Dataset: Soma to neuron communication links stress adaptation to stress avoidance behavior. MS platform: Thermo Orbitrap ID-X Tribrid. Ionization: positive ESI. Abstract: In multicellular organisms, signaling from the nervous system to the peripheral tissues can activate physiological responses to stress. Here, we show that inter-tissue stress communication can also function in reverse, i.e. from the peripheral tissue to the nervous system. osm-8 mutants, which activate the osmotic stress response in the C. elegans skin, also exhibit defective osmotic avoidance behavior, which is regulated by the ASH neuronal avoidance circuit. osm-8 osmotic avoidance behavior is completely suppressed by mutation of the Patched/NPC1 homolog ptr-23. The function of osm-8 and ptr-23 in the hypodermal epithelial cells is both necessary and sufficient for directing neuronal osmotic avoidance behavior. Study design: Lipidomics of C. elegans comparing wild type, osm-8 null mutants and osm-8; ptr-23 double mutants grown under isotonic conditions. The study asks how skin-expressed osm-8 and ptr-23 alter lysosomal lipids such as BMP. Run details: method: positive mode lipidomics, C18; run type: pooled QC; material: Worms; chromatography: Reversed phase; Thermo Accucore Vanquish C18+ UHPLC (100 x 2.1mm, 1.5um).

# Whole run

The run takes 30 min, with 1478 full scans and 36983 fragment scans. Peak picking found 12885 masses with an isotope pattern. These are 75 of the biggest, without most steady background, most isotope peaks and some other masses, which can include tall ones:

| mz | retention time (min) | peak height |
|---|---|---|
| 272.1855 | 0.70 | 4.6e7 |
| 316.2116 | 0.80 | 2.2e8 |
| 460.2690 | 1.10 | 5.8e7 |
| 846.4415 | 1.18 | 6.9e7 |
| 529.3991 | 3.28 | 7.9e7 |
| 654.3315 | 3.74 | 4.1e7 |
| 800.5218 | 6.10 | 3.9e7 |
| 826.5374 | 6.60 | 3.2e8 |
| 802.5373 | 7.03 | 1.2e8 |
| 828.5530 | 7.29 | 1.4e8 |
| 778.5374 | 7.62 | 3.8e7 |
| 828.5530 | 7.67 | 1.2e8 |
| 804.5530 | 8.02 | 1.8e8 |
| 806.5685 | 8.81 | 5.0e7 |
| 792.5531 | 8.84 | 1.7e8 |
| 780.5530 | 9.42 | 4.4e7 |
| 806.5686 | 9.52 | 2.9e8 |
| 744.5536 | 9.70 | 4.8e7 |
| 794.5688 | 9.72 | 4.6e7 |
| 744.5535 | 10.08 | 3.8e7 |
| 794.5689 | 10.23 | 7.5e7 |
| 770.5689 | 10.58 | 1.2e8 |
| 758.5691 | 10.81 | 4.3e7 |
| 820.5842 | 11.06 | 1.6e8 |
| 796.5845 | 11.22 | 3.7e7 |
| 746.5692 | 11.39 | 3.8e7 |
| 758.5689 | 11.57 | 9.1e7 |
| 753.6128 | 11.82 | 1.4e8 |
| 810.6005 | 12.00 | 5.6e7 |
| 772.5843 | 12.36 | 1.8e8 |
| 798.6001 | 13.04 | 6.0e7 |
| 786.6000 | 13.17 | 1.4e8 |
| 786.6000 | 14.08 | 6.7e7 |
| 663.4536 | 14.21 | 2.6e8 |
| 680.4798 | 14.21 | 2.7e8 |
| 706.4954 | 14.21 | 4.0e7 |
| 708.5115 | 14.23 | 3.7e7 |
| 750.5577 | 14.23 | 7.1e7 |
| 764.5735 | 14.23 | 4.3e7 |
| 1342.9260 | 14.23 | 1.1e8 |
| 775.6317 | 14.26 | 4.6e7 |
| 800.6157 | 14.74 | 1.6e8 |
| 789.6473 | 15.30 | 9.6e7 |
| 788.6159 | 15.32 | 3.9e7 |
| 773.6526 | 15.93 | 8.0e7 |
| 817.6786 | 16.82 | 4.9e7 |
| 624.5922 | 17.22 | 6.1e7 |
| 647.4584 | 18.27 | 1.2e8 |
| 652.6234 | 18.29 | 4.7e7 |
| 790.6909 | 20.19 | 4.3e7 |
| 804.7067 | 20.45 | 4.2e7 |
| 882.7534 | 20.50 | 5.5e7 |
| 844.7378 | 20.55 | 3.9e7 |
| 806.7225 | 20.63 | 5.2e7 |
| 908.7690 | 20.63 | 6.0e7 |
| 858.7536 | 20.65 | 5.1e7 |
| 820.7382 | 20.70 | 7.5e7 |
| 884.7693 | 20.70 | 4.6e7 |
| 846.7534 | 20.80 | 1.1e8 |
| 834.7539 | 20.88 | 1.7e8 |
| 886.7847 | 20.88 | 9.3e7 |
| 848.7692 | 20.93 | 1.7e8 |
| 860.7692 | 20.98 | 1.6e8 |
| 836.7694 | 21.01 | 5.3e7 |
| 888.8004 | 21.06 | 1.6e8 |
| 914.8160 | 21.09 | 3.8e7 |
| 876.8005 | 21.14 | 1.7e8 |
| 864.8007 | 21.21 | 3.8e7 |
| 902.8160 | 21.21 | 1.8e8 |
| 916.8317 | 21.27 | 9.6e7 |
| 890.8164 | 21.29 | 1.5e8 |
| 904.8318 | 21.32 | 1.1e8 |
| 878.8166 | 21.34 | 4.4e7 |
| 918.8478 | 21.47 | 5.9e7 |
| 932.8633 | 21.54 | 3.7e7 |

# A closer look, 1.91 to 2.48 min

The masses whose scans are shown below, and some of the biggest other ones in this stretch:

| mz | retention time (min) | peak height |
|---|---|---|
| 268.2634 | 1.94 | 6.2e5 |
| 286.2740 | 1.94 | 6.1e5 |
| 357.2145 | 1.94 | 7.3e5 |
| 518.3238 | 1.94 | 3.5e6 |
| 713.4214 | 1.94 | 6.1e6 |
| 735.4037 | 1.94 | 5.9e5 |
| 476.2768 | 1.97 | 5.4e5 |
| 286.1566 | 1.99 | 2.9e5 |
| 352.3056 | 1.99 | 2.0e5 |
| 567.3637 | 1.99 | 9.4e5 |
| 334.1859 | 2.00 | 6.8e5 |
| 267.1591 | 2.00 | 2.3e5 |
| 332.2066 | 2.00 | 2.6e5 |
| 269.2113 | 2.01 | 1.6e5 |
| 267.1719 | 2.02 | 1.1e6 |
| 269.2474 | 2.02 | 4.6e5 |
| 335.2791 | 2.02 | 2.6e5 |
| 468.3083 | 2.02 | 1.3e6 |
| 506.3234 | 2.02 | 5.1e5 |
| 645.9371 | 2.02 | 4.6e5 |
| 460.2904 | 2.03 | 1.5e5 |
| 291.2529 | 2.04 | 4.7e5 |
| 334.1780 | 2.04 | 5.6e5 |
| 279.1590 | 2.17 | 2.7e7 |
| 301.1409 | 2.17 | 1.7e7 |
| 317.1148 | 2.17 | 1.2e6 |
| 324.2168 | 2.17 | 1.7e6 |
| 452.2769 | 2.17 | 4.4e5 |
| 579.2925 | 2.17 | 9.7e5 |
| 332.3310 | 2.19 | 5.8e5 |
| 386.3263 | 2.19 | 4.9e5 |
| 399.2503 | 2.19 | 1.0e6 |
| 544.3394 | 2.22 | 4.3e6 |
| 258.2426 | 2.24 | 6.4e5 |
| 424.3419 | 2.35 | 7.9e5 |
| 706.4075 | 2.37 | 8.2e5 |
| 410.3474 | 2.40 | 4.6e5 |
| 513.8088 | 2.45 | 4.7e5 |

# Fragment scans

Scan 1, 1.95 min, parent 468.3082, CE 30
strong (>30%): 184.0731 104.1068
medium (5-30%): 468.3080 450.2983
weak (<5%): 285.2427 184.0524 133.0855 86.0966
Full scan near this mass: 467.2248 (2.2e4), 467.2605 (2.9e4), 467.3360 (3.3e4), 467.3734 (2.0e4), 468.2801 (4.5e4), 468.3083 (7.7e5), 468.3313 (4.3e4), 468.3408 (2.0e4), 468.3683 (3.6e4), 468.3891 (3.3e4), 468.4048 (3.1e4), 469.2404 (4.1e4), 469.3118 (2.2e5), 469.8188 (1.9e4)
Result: LPC 14:0, C22H46NO7P, [M+H]+; lysophosphatidylcholine by its class-specific fragments.
Peak formulas, by exact mass:
- 468.3080 C22H47NO7P+ precursor
- 450.2983 C22H45NO6P+ (H2O lost)
- 184.0731 C5H15NO4P+
- 104.1068 C5H14NO+
- 86.0966 C5H12N+

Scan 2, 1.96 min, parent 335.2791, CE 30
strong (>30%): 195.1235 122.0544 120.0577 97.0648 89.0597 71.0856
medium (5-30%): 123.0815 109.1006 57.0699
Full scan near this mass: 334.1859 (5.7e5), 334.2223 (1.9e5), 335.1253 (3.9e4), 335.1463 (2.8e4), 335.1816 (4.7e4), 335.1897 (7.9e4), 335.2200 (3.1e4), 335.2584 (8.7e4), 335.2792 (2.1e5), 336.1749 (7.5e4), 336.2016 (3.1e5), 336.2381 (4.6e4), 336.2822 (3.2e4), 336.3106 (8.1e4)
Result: C18H39O5+; most likely C18H38O5 as [M+H]+. No structure assigned. (p = 0.92) Likely class: Organooxygen compounds. This scan alone may not settle the call. The spectrum may be mixed.
Ranked candidates for C18H38O5 [M+H]+:
- 2-[2-[2-(2-decoxyethoxy)ethoxy]ethoxy]ethanol, CCCCCCCCCCOCCOCCOCCOCCO 35%
- 2-[2-[2-[2-(8-methylnonoxy)ethoxy]ethoxy]ethoxy]ethanol, CC(C)CCCCCCCOCCOCCOCCOCCO 3%
- 2-[2-[2-[2-(3-methylnonoxy)ethoxy]ethoxy]ethoxy]ethanol, CCCCCCC(C)CCOCCOCCOCCOCCO 3%
- not listed 59%
Peak formulas, by exact mass:
- 109.1006 C8H13+
- 97.0648 C6H9O+
- 71.0856 C5H11+
- 57.0699 C4H9+

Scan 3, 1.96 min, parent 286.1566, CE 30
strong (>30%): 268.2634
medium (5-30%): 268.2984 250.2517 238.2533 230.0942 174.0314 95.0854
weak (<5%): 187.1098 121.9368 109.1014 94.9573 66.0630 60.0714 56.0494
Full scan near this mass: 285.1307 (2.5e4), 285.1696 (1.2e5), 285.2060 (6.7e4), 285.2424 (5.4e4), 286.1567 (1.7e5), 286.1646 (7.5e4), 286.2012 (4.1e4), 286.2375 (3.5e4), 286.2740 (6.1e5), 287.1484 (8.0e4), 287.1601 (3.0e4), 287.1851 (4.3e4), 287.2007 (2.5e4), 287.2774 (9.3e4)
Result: Fragments with one fitting formula: 95.0854 C7H11+. The spectrum may be mixed.

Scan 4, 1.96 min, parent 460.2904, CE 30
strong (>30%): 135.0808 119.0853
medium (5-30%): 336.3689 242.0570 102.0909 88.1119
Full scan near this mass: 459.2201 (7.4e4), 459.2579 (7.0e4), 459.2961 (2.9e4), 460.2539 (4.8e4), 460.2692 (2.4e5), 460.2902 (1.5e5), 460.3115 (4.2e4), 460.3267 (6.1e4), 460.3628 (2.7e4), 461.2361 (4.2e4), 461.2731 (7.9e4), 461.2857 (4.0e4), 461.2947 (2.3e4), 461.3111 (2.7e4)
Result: Fragments with one fitting formula: 119.0853 C9H11+, 102.0909 C5H12NO+, 88.1119 C5H14N+. The spectrum may be mixed.

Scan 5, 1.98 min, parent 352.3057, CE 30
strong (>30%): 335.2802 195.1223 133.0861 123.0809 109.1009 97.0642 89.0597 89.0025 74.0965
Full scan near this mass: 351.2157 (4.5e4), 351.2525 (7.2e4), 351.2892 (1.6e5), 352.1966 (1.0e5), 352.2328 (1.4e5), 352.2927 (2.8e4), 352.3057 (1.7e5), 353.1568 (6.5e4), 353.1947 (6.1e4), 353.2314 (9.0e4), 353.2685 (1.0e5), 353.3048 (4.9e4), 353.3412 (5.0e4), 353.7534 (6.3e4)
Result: Comes out with scan 2, and the two masses fit one molecule, C18H38O5, as [M+H]+ there and [M+NH4]+ here. So this ion is probably C18H42NO5+.
Peak formulas, by exact mass:
- 195.1223 C8H19O5+ (C10H23N lost)
- 123.0809 C8H11O+
- 109.1009 C8H13+
- 97.0642 C6H9O+

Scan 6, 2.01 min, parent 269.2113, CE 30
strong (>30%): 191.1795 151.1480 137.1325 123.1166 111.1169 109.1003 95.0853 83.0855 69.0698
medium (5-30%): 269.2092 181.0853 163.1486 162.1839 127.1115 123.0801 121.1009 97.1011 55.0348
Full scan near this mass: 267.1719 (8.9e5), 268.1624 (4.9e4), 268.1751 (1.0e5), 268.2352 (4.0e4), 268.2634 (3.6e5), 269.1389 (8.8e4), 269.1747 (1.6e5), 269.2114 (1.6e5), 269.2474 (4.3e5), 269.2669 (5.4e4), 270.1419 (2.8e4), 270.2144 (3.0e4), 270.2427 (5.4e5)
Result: Composition C16H29O3+; not identified further. (p = 0.99).
Peak formulas, by exact mass:
- 269.2092 C16H29O3+ precursor
- 191.1795 C14H23+ (C2H6O3 lost)
- 163.1486 C12H19+ (C4H10O3 lost)
- 151.1480 C11H19+ (C5H10O3 lost)
- 137.1325 C10H17+ (C6H12O3 lost)
- 127.1115 C8H15O+ (C8H14O2 lost)
- 123.1166 C9H15+ (C7H14O3 lost)
- 123.0801 C8H11O+ (C8H18O2 lost)
- 121.1009 C9H13+ (C7H16O3 lost)
- 111.1169 C8H15+ (C8H14O3 lost)
- 109.1003 C8H13+ (C8H16O3 lost)
- 97.1011 C7H13+ (C9H16O3 lost)
- 95.0853 C7H11+ (C9H18O3 lost)
- 83.0855 C6H11+ (C10H18O3 lost)
- 69.0698 C5H9+

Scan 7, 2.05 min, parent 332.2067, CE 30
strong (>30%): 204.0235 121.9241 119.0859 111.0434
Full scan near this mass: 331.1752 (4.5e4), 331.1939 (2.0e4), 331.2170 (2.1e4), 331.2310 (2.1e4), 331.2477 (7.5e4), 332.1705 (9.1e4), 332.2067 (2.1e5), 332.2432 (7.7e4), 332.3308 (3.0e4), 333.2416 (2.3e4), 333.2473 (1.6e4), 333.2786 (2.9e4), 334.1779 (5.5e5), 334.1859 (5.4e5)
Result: Best ion formula, uncertain: C16H30NO6+. This scan alone may not settle the call. (p = 0.71).
Peak formulas, by exact mass:
- 119.0859 C9H11+
- 111.0434 C6H7O2+

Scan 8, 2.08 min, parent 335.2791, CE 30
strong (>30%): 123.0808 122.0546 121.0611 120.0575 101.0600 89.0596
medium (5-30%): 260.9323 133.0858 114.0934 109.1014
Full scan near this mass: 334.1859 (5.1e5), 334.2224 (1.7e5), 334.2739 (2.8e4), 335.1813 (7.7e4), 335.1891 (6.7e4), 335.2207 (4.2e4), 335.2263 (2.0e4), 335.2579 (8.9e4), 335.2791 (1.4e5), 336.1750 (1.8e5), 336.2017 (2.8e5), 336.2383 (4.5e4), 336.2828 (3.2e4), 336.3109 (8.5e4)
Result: C18H39O5+; most likely C18H38O5 as [M+H]+. No structure assigned. The spectrum may be mixed.

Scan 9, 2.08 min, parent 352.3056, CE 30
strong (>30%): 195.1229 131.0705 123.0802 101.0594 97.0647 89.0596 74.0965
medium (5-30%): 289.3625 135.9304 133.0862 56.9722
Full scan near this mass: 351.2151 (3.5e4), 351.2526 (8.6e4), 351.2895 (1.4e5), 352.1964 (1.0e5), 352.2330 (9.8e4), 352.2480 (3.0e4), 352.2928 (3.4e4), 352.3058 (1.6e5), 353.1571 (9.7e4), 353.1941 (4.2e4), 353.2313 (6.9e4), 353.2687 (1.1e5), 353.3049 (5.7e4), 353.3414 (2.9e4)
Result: Appears at about the same time as scan 2, and the two masses fit one molecule, C18H38O5, as [M+H]+ there and [M+NH4]+ here. The ion is then C18H42NO5+.
Peak formulas, by exact mass:
- 195.1229 C8H19O5+ (C10H23N lost)
- 131.0705 C6H11O3+
- 123.0802 C8H11O+
- 101.0594 C5H9O2+
- 97.0647 C6H9O+

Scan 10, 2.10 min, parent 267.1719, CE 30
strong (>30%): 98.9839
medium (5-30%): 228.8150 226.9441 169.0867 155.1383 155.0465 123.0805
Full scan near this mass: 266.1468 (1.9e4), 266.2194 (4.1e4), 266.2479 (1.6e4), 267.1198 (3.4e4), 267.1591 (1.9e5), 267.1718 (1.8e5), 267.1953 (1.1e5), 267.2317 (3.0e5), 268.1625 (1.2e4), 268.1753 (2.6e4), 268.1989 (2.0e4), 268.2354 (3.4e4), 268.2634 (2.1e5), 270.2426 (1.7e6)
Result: [M+H]+ of C12H27O4P, probably Tributyl phosphate, CCCCOP(=O)(OCCCC)OCCCC. (p = 0.87) Likely class: Organic phosphoric acids and derivatives. The spectrum may be mixed.
Ranked candidates for C12H27O4P [M+H]+:
- Tributyl phosphate, CCCCOP(=O)(OCCCC)OCCCC 87%
- not listed 13%
Peak formulas, by exact mass:
- 155.0465 C4H12O4P+ (C8H16 lost)
- 123.0805 C8H11O+
- 98.9839 H4O4P+ (C12H24 lost)

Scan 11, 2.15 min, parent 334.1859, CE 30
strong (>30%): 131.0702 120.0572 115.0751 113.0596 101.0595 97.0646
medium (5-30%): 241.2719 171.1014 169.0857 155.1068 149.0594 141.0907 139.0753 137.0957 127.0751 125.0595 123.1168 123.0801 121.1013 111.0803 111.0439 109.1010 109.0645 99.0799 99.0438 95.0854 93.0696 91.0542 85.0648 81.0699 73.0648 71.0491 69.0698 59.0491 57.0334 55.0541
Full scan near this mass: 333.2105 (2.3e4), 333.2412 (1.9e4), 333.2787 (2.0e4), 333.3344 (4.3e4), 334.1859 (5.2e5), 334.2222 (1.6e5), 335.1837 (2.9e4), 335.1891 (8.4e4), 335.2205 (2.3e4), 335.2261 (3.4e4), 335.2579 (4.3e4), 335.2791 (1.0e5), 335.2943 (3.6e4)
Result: Composition C15H28NO7+; not identified further. (p = 0.98).
Peak formulas, by exact mass:
- 171.1014 C9H15O3+ (C6H13NO4 lost)
- 169.0857 C9H13O3+ (C6H15NO4 lost)
- 155.1068 C9H15O2+ (C6H13NO5 lost)
- 149.0594 C9H9O2+
- 141.0907 C8H13O2+ (C7H15NO5 lost)
- 139.0753 C8H11O2+ (C7H17NO5 lost)
- 137.0957 C9H13O+ (C6H15NO6 lost)
- 131.0702 C6H11O3+
- 127.0751 C7H11O2+
- 125.0595 C7H9O2+
- 123.1168 C9H15+
- 123.0801 C8H11O+
- 121.1013 C9H13+
- 120.0572 C8H8O+•
- 115.0751 C6H11O2+
- 113.0596 C6H9O2+
- 111.0803 C7H11O+
- 111.0439 C6H7O2+
- 109.1010 C8H13+
- 109.0645 C7H9O+
- 101.0595 C5H9O2+
- 99.0799 C6H11O+
- 99.0438 C5H7O2+
- 97.0646 C6H9O+
- 95.0854 C7H11+
- 93.0696 C7H9+
- 91.0542 C7H7+
- 85.0648 C5H9O+
- 81.0699 C6H9+
- 73.0648 C4H9O+
- 71.0491 C4H7O+
- 69.0698 C5H9+
- 59.0491 C3H7O+
- 57.0334 C3H5O+
- 55.0541 C4H7+

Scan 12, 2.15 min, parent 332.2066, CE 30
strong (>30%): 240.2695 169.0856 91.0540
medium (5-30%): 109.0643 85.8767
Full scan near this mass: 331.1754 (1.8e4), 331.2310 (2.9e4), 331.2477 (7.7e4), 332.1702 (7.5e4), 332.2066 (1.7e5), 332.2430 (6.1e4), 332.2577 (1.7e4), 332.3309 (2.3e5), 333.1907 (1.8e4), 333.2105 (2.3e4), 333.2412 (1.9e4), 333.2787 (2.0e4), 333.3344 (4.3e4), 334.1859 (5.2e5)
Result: Best ion formula, uncertain: C16H30NO6+. This scan alone may not settle the call. (p = 0.77) The spectrum may be mixed.
Peak formulas, by exact mass:
- 169.0856 C9H13O3+ (C7H17NO3 lost)
- 109.0643 C7H9O+
- 91.0540 C7H7+

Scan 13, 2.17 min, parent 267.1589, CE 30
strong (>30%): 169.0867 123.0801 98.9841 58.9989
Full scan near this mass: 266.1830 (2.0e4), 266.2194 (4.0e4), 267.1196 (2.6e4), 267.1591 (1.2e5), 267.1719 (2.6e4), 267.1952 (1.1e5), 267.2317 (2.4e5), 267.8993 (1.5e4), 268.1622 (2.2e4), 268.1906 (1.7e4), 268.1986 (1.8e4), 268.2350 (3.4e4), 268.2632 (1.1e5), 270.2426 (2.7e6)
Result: Best ion formula, uncertain: C15H23O4+. The spectrum may be mixed.

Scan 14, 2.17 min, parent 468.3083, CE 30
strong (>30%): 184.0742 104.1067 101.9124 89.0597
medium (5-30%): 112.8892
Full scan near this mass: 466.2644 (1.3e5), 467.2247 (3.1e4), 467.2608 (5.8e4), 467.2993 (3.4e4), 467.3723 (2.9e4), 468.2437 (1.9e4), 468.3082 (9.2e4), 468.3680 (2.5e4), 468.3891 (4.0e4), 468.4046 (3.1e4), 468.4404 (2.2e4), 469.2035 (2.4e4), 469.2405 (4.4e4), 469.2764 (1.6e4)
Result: Composition C22H47NO7P+; not identified further. The spectrum may be mixed.

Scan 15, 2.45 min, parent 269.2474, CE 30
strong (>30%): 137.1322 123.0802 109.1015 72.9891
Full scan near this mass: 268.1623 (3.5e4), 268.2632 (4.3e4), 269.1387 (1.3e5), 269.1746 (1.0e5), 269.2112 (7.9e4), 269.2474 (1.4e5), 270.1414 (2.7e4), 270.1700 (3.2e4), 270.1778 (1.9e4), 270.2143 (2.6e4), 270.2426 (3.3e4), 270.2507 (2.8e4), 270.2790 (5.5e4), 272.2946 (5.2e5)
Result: Composition C17H33O2+; not identified further. (p = 0.94).
Ranked candidates for C17H32O2 [M+H]+:
- 2,4-Heptadecanedione, CCCCCCCCCCCCCC(=O)CC(C)=O 5%
- CC1(O)CCC(C(C)(C)C2CCC(C)(O)CC2)CC1 4%
- CCCC(C)(C)C(O)OC1(CC)CC2(C)CC2(C)C1 4%
- not listed 87%
Peak formulas, by exact mass:
- 137.1322 C10H17+ (C7H16O2 lost)
- 123.0802 C8H11O+
- 109.1015 C8H13+ (C9H20O2 lost)

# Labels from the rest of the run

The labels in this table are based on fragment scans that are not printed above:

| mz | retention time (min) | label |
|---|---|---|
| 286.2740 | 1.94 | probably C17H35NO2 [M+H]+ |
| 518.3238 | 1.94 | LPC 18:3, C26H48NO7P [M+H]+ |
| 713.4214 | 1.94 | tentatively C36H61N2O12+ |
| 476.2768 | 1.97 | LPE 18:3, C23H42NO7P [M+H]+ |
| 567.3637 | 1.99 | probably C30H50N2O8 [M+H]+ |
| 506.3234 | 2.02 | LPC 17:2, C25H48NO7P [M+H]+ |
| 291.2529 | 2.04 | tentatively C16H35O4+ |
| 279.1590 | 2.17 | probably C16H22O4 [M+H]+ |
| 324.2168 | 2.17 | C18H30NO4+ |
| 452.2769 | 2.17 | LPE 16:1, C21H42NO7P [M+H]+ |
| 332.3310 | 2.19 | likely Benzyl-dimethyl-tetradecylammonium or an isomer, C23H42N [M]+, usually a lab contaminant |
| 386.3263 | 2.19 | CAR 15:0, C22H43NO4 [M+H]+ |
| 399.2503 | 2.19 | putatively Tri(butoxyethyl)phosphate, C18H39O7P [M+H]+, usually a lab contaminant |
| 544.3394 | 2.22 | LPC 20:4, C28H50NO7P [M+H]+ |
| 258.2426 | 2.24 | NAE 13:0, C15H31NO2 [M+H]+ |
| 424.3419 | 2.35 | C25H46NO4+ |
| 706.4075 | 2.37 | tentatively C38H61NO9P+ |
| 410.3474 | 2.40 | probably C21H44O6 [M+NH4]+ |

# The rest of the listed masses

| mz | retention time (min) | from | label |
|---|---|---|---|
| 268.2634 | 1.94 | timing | probably [M+H-H2O]+ of the molecule that gives 286.2740 (C17H35NO2) |
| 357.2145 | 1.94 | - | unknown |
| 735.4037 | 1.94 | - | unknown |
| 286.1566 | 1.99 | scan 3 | unknown |
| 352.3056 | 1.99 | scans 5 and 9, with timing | probably [M+NH4]+ of the molecule that gives 335.2791 (C18H38O5) |
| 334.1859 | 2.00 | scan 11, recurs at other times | C15H28NO7+ (perhaps background, or a peak's tail) |
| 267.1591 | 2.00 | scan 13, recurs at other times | tentatively C15H23O4+ (the spectrum may be mixed) (perhaps background, or a peak's tail) |
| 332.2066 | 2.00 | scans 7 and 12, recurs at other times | tentatively C16H30NO6+ (perhaps background, or a peak's tail) |
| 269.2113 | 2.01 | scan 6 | C16H29O3+ |
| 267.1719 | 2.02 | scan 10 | likely Tributyl phosphate, C12H27O4P [M+H]+ (the spectrum may be mixed), usually a lab contaminant |
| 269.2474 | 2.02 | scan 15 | C17H33O2+ |
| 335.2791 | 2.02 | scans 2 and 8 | probably C18H38O5 [M+H]+ (the spectrum may be mixed) |
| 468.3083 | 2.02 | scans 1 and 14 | LPC 14:0, C22H46NO7P [M+H]+ |
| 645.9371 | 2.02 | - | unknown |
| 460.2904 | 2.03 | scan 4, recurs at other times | unknown (perhaps background, or a peak's tail) |
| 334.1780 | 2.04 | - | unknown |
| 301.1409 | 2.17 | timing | probably [M+Na]+ of the molecule that gives 279.1590 (C16H22O4) |
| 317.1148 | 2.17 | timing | probably [M+K]+ of the molecule that gives 279.1590 (C16H22O4) |
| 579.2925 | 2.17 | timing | probably [2M+Na]+ of the molecule that gives 279.1590 (C16H22O4) |
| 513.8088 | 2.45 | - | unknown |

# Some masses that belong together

- At 1.94 min, 2 masses probably come from one molecule, C17H35NO2: 286.2740 [M+H]+ and 268.2634 [M+H-H2O]+.
- At 2.02 min, 2 masses probably come from one molecule, C18H38O5: 335.2791 [M+H]+ and 352.3056 [M+NH4]+.
- At 2.17 min, 4 masses probably come from one molecule, C16H22O4: 279.1590 [M+H]+, 301.1409 [M+Na]+, 317.1148 [M+K]+ and 579.2925 [2M+Na]+.